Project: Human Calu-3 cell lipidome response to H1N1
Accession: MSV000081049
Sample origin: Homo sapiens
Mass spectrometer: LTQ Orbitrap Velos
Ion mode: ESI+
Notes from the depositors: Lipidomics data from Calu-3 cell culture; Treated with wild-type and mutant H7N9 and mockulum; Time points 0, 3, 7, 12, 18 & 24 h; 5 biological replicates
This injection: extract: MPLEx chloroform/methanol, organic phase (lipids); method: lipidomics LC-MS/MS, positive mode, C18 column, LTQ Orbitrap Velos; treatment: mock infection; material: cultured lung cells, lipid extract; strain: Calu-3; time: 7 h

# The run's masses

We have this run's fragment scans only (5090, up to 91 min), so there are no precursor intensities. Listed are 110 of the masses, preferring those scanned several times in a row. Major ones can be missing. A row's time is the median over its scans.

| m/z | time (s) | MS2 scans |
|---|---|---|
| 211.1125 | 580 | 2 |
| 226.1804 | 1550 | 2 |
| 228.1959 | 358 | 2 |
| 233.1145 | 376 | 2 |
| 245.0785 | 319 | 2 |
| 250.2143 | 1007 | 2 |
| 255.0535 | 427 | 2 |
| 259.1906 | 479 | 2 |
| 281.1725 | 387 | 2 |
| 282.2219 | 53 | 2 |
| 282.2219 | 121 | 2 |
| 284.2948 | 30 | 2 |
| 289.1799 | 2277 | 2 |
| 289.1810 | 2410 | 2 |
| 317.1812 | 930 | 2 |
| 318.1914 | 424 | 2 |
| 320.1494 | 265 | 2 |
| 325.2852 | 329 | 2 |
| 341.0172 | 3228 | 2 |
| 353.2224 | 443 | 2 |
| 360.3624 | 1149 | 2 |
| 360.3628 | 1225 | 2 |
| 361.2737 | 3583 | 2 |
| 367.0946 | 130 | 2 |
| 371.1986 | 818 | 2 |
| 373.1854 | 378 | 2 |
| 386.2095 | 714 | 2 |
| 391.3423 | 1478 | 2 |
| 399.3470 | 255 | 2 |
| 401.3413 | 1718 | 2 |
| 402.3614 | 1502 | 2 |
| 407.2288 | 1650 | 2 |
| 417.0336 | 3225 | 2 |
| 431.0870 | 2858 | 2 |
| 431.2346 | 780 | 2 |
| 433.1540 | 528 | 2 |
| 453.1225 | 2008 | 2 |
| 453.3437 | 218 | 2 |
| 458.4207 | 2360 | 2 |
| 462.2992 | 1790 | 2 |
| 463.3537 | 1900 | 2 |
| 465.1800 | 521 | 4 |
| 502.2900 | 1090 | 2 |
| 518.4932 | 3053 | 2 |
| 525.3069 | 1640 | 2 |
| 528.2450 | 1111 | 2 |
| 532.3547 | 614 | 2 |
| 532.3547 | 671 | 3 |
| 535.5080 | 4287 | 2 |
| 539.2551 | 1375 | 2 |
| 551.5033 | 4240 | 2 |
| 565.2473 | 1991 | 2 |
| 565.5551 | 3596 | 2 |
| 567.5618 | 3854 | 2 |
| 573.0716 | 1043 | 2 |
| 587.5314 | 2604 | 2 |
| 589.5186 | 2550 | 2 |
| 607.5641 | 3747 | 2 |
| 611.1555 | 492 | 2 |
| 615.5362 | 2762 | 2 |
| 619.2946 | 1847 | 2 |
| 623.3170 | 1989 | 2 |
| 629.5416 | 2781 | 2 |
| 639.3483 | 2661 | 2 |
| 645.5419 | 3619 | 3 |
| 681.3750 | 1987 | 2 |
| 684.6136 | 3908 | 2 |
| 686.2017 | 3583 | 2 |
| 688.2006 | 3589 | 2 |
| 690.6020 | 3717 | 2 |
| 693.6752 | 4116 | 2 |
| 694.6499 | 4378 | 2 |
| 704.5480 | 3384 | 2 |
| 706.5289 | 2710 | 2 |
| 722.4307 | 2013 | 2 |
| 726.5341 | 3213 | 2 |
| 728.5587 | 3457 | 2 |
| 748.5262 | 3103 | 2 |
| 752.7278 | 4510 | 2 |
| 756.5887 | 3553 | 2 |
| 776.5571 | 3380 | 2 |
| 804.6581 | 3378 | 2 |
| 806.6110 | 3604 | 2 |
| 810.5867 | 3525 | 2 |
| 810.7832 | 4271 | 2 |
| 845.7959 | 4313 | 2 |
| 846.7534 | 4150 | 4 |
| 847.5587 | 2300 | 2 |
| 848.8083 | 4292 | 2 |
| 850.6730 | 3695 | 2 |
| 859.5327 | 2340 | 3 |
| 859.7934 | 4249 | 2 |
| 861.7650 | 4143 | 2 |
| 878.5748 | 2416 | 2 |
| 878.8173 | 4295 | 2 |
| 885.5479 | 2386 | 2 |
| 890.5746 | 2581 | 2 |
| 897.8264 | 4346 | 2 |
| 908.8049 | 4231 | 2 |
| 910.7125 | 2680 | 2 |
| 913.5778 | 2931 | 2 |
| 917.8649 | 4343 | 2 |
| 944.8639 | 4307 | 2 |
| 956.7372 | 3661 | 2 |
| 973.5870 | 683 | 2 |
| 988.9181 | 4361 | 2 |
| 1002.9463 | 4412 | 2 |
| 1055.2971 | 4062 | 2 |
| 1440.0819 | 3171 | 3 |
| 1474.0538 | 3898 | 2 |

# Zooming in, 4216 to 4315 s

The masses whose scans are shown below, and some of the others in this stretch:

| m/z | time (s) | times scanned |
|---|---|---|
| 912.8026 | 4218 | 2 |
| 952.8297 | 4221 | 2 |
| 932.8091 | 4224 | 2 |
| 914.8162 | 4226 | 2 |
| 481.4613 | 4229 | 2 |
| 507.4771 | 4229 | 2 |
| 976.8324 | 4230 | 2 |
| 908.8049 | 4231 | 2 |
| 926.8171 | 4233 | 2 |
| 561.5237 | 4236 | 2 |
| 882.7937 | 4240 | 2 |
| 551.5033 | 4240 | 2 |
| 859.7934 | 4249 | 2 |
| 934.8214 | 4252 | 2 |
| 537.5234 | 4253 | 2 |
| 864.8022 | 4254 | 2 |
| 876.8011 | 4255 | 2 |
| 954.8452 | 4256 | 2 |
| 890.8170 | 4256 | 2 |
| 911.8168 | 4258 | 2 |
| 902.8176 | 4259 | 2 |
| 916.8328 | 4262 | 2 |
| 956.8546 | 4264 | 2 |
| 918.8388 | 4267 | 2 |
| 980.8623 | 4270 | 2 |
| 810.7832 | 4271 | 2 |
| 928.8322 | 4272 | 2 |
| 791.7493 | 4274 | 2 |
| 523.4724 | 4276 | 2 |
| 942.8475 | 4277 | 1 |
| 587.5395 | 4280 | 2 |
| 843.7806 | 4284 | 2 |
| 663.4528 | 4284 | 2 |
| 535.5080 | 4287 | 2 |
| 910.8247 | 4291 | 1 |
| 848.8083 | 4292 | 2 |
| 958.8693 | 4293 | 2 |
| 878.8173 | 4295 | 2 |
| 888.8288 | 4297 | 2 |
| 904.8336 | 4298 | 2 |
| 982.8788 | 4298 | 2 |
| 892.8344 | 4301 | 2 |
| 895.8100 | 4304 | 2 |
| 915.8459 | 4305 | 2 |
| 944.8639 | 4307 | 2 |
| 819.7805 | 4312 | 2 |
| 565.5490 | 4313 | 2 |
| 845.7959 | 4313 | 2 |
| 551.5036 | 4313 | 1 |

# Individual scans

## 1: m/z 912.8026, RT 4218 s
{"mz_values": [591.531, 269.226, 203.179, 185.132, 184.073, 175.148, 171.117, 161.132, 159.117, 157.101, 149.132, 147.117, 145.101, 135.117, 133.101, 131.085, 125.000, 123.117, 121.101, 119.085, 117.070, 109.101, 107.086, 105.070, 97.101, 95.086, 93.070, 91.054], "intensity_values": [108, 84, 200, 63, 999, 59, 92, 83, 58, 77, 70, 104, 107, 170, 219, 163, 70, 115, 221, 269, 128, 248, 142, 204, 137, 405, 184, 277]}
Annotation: Level 4: C58H102O6 | [M+NH4]+.
Annotated peaks: 91.054: C7H7+; 93.070: C7H9+; 95.086: C7H11+; 97.101: C7H13+; 105.070: C8H9+; 107.086: C8H11+; 109.101: C8H13+; 117.070: C9H9+; 119.085: C9H11+; 121.101: C9H13+; 123.117: C9H15+; 131.085: C10H11+; 133.101: C10H13+; 135.117: C10H15+; 145.101: C11H13+; 147.117: C11H15+; 149.132: C11H17+; 157.101: C12H13+; 159.117: C12H15+; 161.132: C12H17+; 171.117: C13H15+; 175.148: C13H19+; 185.132: C14H17+; 203.179: C15H23+; 269.226: C20H29+

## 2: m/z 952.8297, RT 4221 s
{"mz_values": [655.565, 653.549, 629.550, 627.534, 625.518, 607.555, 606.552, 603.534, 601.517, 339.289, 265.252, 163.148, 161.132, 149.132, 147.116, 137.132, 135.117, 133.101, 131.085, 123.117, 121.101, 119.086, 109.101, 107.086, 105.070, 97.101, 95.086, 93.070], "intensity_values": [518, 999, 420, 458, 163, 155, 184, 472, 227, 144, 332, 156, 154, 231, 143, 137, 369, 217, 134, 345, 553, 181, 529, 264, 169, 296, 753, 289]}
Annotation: triacylglycerol; TG 58:6; C61H106O6; [M+NH4]+.
Annotated peaks: 93.070: C7H9+; 95.086: C7H11+; 97.101: C7H13+; 105.070: C8H9+; 107.086: C8H11+; 109.101: C8H13+; 119.086: C9H11+; 121.101: C9H13+; 123.117: C9H15+; 131.085: C10H11+; 133.101: C10H13+; 135.117: C10H15+; 137.132: C10H17+; 147.116: C11H15+; 149.132: C11H17+; 161.132: C12H17+; 163.148: C12H19+; 265.252: C18H33O+; 339.289: C21H39O3+; 601.517: C39H69O4+; 603.534: C39H71O4+; 625.518: C41H69O4+; 627.534: C41H71O4+; 629.550: C41H73O4+; 653.549: C43H73O4+; 655.565: C43H75O4+

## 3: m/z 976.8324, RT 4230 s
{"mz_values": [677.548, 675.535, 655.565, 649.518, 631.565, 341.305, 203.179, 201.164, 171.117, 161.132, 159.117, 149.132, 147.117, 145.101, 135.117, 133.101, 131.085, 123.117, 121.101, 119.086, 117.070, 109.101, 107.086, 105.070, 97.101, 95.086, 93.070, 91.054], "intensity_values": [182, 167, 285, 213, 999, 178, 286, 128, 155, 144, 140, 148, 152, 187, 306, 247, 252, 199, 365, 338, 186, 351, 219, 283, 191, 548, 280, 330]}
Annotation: Lipid: TG 60:8 (C63H106O6, [M+NH4]+).
Annotated peaks: 91.054: C7H7+; 93.070: C7H9+; 95.086: C7H11+; 97.101: C7H13+; 105.070: C8H9+; 107.086: C8H11+; 109.101: C8H13+; 117.070: C9H9+; 119.086: C9H11+; 121.101: C9H13+; 123.117: C9H15+; 131.085: C10H11+; 133.101: C10H13+; 135.117: C10H15+; 145.101: C11H13+; 147.117: C11H15+; 149.132: C11H17+; 159.117: C12H15+; 161.132: C12H17+; 171.117: C13H15+; 201.164: C15H21+; 203.179: C15H23+; 341.305: C21H41O3+; 631.565: C41H75O4+; 649.518: C43H69O4+; 655.565: C43H75O4+; 675.535: C45H71O4+; 677.548: C45H73O4+

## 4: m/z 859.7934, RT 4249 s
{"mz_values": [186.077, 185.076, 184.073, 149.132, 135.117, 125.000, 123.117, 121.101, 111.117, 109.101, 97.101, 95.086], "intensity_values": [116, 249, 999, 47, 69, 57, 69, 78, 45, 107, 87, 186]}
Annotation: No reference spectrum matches. No confident formula. Low-mass fragments fit 135.117 C10H15+, 123.117 C9H15+, 121.101 C9H13+, 109.101 C8H13+, 97.101 C7H13+, 95.086 C7H11+.

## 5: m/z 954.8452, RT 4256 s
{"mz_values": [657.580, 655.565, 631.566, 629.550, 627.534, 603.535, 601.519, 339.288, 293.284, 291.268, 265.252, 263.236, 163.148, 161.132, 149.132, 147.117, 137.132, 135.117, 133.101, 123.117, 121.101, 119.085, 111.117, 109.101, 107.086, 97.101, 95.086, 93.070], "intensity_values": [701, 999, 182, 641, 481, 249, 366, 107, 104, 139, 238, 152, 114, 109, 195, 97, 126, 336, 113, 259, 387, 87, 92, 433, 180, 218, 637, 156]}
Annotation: [M+NH4]+ of TG 58:5, C61H108O6 (rule-based lipid annotation).
Annotated peaks: 93.070: C7H9+; 95.086: C7H11+; 97.101: C7H13+; 107.086: C8H11+; 109.101: C8H13+; 111.117: C8H15+; 119.085: C9H11+; 121.101: C9H13+; 123.117: C9H15+; 133.101: C10H13+; 135.117: C10H15+; 137.132: C10H17+; 147.117: C11H15+; 149.132: C11H17+; 161.132: C12H17+; 163.148: C12H19+; 263.236: C18H31O+; 265.252: C18H33O+; 291.268: C20H35O+; 293.284: C20H37O+; 339.288: C21H39O3+; 601.519: C39H69O4+; 603.535: C39H71O4+; 627.534: C41H71O4+; 629.550: C41H73O4+; 631.566: C41H75O4+; 655.565: C43H75O4+; 657.580: C43H77O4+

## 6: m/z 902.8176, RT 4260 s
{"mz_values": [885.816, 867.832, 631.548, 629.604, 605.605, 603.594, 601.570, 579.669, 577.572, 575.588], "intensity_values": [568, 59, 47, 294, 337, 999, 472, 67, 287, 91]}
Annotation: Ion formula C57H108NO6+; adduct and structure open.
Annotated peaks: 629.604: C39H81O5+; 885.816: C57H107NO5+•

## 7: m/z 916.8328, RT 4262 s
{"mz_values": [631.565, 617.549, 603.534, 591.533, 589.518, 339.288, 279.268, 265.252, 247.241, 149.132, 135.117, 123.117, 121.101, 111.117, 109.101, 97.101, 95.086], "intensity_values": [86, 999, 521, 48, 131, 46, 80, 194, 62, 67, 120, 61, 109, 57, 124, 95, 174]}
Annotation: Level 3: TG 55:3 | C58H106O6 | [M+NH4]+.
Annotated peaks: 95.086: C7H11+; 97.101: C7H13+; 109.101: C8H13+; 111.117: C8H15+; 121.101: C9H13+; 123.117: C9H15+; 135.117: C10H15+; 149.132: C11H17+; 247.241: C18H31+; 265.252: C18H33O+; 279.268: C19H35O+; 339.288: C21H39O3+; 589.518: C38H69O4+; 591.533: C38H71O4+; 603.534: C39H71O4+; 617.549: C40H73O4+; 631.565: C41H75O4+

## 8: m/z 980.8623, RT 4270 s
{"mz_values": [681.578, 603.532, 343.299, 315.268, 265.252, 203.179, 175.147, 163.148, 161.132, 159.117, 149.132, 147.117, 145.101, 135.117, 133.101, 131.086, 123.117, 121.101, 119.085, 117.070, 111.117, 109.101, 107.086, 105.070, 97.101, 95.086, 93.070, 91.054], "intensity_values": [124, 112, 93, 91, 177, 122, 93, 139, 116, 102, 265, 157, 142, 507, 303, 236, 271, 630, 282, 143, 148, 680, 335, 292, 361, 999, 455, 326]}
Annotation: Ion C63H114NO6+, likely [M+NH4]+ of C63H110O6; structure open. Likely class: Glycerolipids.
Annotated peaks: 91.054: C7H7+; 93.070: C7H9+; 95.086: C7H11+; 97.101: C7H13+; 105.070: C8H9+; 107.086: C8H11+; 109.101: C8H13+; 111.117: C8H15+; 117.070: C9H9+; 119.085: C9H11+; 121.101: C9H13+; 123.117: C9H15+; 131.086: C10H11+; 133.101: C10H13+; 135.117: C10H15+; 145.101: C11H13+; 147.117: C11H15+; 149.132: C11H17+; 159.117: C12H15+; 161.132: C12H17+; 163.148: C12H19+; 175.147: C13H19+; 203.179: C15H23+; 265.252: C18H33O+; 315.268: C22H35O+; 343.299: C24H39O+; 603.532: C39H71O4+; 681.578: C45H77O4+

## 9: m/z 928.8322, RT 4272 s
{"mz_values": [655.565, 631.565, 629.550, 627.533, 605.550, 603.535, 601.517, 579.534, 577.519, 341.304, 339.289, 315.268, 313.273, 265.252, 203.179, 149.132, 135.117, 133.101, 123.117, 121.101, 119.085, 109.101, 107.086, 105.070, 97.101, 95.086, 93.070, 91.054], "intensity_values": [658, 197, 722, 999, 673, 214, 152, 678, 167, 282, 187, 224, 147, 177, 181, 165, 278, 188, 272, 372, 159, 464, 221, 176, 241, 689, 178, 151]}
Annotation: Lipid: TG 56:4 (C59H106O6, [M+NH4]+).
Annotated peaks: 91.054: C7H7+; 93.070: C7H9+; 95.086: C7H11+; 97.101: C7H13+; 105.070: C8H9+; 107.086: C8H11+; 109.101: C8H13+; 119.085: C9H11+; 121.101: C9H13+; 123.117: C9H15+; 133.101: C10H13+; 135.117: C10H15+; 149.132: C11H17+; 203.179: C15H23+; 265.252: C18H33O+; 313.273: C19H37O3+; 315.268: C22H35O+; 339.289: C21H39O3+; 341.304: C21H41O3+; 577.519: C37H69O4+; 579.534: C37H71O4+; 601.517: C39H69O4+; 603.535: C39H71O4+; 605.550: C39H73O4+; 627.533: C41H71O4+; 629.550: C41H73O4+; 631.565: C41H75O4+; 655.565: C43H75O4+

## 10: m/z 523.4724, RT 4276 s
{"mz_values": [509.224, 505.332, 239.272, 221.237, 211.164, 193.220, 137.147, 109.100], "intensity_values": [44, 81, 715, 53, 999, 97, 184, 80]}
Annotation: Ion formula C33H63O4+; adduct and structure open. A better scan would help confirm this.

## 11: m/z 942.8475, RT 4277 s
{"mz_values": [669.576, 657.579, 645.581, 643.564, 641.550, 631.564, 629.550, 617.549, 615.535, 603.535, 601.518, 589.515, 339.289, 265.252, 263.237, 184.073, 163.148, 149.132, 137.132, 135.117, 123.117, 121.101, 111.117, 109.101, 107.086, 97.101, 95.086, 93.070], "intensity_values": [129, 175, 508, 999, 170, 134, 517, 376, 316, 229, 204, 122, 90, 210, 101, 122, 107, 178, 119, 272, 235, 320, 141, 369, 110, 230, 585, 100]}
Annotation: triacylglycerol; TG 57:4; C60H108O6; [M+NH4]+.
Annotated peaks: 93.070: C7H9+; 95.086: C7H11+; 97.101: C7H13+; 107.086: C8H11+; 109.101: C8H13+; 111.117: C8H15+; 121.101: C9H13+; 123.117: C9H15+; 135.117: C10H15+; 137.132: C10H17+; 149.132: C11H17+; 163.148: C12H19+; 263.237: C18H31O+; 265.252: C18H33O+; 339.289: C21H39O3+; 601.518: C39H69O4+; 603.535: C39H71O4+; 615.535: C40H71O4+; 617.549: C40H73O4+; 629.550: C41H73O4+; 631.564: C41H75O4+; 641.550: C42H73O4+; 643.564: C42H75O4+; 645.581: C42H77O4+; 657.579: C43H77O4+

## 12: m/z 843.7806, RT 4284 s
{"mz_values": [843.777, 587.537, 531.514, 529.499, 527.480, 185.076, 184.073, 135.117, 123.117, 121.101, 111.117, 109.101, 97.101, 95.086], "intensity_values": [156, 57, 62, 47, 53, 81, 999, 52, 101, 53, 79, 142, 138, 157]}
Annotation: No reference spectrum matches. No confident formula. Low-mass fragments fit 135.117 C10H15+, 123.117 C9H15+, 121.101 C9H13+, 111.117 C8H15+, 109.101 C8H13+, 97.101 C7H13+, 95.086 C7H11+.

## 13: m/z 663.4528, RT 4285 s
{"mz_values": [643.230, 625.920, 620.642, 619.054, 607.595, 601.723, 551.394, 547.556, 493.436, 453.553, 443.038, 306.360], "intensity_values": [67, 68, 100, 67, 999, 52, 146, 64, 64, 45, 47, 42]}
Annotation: Ion formula C42H64O4P+; adduct and structure open. A better scan would help confirm this.

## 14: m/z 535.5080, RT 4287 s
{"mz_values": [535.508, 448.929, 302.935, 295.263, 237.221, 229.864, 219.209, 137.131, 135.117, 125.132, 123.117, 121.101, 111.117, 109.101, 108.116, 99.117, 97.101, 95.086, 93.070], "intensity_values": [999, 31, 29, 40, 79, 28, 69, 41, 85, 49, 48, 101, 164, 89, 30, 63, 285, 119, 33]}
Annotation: Tentative composition C35H67O3+.
Annotated peaks: 93.070: C7H9+; 95.086: C7H11+; 97.101: C7H13+; 99.117: C7H15+; 109.101: C8H13+; 111.117: C8H15+; 121.101: C9H13+; 123.117: C9H15+; 125.132: C9H17+; 135.117: C10H15+; 237.221: C16H29O+; 295.263: C19H35O2+; 535.508: C35H67O3+ (precursor)

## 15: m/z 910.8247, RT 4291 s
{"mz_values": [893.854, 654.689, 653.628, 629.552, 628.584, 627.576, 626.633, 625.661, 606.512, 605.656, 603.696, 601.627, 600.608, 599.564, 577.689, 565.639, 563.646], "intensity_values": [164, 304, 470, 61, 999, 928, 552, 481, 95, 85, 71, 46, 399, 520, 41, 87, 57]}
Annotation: Tentative composition C59H108NO5+. A better scan would help confirm this.
Annotated peaks: 563.646: C40H83+; 600.608: C41H78NO+; 601.627: C42H81O+; 605.656: C42H85O+; 606.512: C37H68NO5+; 626.633: C44H82O+•; 628.584: C38H78NO5+; 629.552: C41H73O4+; 654.689: C46H88N+

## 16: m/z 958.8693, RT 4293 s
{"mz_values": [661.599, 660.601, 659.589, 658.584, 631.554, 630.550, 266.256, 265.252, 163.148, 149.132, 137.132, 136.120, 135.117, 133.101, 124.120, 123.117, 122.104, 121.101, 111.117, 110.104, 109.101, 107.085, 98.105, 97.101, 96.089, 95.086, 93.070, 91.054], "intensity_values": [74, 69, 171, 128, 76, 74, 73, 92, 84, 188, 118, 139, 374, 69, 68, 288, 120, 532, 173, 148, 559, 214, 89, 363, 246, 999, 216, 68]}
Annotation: Tentative composition C61H114NO6+.

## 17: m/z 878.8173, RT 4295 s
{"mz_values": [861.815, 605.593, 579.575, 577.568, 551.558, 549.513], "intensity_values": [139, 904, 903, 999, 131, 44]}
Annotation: Ion formula C55H108NO6+; adduct and structure open. A better scan would help confirm this.

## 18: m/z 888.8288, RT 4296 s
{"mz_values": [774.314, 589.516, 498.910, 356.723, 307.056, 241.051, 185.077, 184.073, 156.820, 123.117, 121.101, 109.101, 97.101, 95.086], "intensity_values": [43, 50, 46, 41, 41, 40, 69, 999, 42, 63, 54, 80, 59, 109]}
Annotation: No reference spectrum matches. No confident formula. Low-mass fragments fit 123.117 C9H15+, 121.101 C9H13+, 109.101 C8H13+, 97.101 C7H13+, 95.086 C7H11+.

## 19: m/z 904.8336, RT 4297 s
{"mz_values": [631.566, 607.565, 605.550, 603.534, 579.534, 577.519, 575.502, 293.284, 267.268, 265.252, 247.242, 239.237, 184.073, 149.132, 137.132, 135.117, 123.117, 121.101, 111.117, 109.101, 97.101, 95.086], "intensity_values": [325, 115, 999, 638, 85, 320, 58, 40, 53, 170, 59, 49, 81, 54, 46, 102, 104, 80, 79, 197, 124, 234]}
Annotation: [M+NH4]+ of TG 54:2, C57H106O6 (rule-based lipid annotation). Sum composition; the individual chains are not resolved.
Annotated peaks: 95.086: C7H11+; 97.101: C7H13+; 109.101: C8H13+; 111.117: C8H15+; 121.101: C9H13+; 123.117: C9H15+; 135.117: C10H15+; 137.132: C10H17+; 149.132: C11H17+; 239.237: C16H31O+; 247.242: C18H31+; 265.252: C18H33O+; 267.268: C18H35O+; 293.284: C20H37O+; 575.502: C37H67O4+; 577.519: C37H69O4+; 579.534: C37H71O4+; 603.534: C39H71O4+; 605.550: C39H73O4+; 607.565: C39H75O4+; 631.566: C41H75O4+

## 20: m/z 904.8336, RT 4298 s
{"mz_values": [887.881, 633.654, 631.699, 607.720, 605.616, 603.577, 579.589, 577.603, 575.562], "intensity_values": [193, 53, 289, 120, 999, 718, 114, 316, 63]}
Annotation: Tentative composition C57H110NO6+.

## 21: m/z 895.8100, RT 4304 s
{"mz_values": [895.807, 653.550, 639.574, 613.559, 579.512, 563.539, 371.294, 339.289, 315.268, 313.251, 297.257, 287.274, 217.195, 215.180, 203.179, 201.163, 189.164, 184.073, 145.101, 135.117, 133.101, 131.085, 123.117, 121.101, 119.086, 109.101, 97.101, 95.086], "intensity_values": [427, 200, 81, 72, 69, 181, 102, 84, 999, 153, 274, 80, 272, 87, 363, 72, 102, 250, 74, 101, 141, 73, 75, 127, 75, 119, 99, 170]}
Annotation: Tentative composition C54H107N2O7+. This ion alone may not settle the call.
Annotated peaks: 95.086: C7H11+; 97.101: C7H13+; 109.101: C8H13+; 119.086: C9H11+; 121.101: C9H13+; 123.117: C9H15+; 131.085: C10H11+; 133.101: C10H13+; 135.117: C10H15+; 145.101: C11H13+; 189.164: C14H21+; 201.163: C15H21+; 203.179: C15H23+; 215.180: C16H23+; 217.195: C16H25+; 287.274: C21H35+; 297.257: C22H33+; 313.251: C22H33O+; 315.268: C22H35O+; 339.289: C21H39O3+; 371.294: C25H39O2+; 563.539: C37H71O3+; 579.512: C35H67N2O4+; 895.807: C54H107N2O7+ (precursor)

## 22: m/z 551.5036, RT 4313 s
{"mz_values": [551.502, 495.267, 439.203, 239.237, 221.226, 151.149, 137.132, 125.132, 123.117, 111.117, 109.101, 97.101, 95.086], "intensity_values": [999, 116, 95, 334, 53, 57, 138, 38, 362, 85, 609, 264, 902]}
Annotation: Ion formula C35H67O4+; adduct and structure open. Likely class: Glycerolipids.
Annotated peaks: 95.086: C7H11+; 97.101: C7H13+; 109.101: C8H13+; 111.117: C8H15+; 123.117: C9H15+; 125.132: C9H17+; 137.132: C10H17+; 151.149: C11H19+; 221.226: C16H29+; 239.237: C16H31O+; 551.502: C35H67O4+ (precursor)

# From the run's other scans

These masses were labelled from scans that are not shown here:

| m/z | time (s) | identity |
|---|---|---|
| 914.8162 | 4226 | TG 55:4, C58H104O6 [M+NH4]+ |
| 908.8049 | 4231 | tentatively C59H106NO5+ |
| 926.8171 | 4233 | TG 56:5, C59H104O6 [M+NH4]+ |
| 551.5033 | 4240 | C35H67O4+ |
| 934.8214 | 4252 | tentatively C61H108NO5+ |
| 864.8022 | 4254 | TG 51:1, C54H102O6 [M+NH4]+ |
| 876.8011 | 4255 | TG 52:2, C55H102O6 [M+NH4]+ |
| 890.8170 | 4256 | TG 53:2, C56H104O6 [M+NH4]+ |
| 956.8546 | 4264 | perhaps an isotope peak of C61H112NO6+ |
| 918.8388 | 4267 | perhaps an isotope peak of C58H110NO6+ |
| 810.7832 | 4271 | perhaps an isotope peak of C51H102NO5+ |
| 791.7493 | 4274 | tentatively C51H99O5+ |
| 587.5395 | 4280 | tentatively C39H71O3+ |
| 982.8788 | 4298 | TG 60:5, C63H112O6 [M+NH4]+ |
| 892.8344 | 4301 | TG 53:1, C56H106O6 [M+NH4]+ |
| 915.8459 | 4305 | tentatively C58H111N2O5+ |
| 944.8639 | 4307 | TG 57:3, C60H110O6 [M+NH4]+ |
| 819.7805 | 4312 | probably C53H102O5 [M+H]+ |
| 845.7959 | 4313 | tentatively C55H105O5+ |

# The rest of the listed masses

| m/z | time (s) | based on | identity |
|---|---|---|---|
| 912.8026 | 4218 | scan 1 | probably C58H102O6 [M+NH4]+ |
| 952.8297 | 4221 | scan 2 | TG 58:6, C61H106O6 [M+NH4]+ |
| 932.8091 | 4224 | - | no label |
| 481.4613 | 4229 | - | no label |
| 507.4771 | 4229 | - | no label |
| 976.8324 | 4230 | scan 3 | TG 60:8, C63H106O6 [M+NH4]+ |
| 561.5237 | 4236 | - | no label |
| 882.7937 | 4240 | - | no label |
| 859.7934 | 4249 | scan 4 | no label |
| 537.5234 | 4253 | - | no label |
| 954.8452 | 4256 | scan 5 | TG 58:5, C61H108O6 [M+NH4]+ |
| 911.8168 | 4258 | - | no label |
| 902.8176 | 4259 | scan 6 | C57H108NO6+ |
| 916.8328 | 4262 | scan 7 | TG 55:3, C58H106O6 [M+NH4]+ |
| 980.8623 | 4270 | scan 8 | probably C63H110O6 [M+NH4]+ |
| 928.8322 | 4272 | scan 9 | TG 56:4, C59H106O6 [M+NH4]+ |
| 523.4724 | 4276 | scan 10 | probably C33H63O4+ |
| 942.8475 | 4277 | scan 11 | TG 57:4, C60H108O6 [M+NH4]+ |
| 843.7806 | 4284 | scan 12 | no label |
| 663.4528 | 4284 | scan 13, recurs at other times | probably C42H64O4P+ (perhaps background, or a peak's tail) |
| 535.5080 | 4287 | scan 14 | tentatively C35H67O3+ |
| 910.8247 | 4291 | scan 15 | tentatively C59H108NO5+ |
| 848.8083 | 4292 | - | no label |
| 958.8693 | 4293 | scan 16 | perhaps an isotope peak of C61H114NO6+ |
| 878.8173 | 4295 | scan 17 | probably C55H108NO6+ |
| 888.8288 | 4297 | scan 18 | no label |
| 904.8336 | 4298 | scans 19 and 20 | TG 54:2, C57H106O6 [M+NH4]+ |
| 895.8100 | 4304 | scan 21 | tentatively C54H107N2O7+ |
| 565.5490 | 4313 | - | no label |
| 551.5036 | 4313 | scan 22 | C35H67O4+ |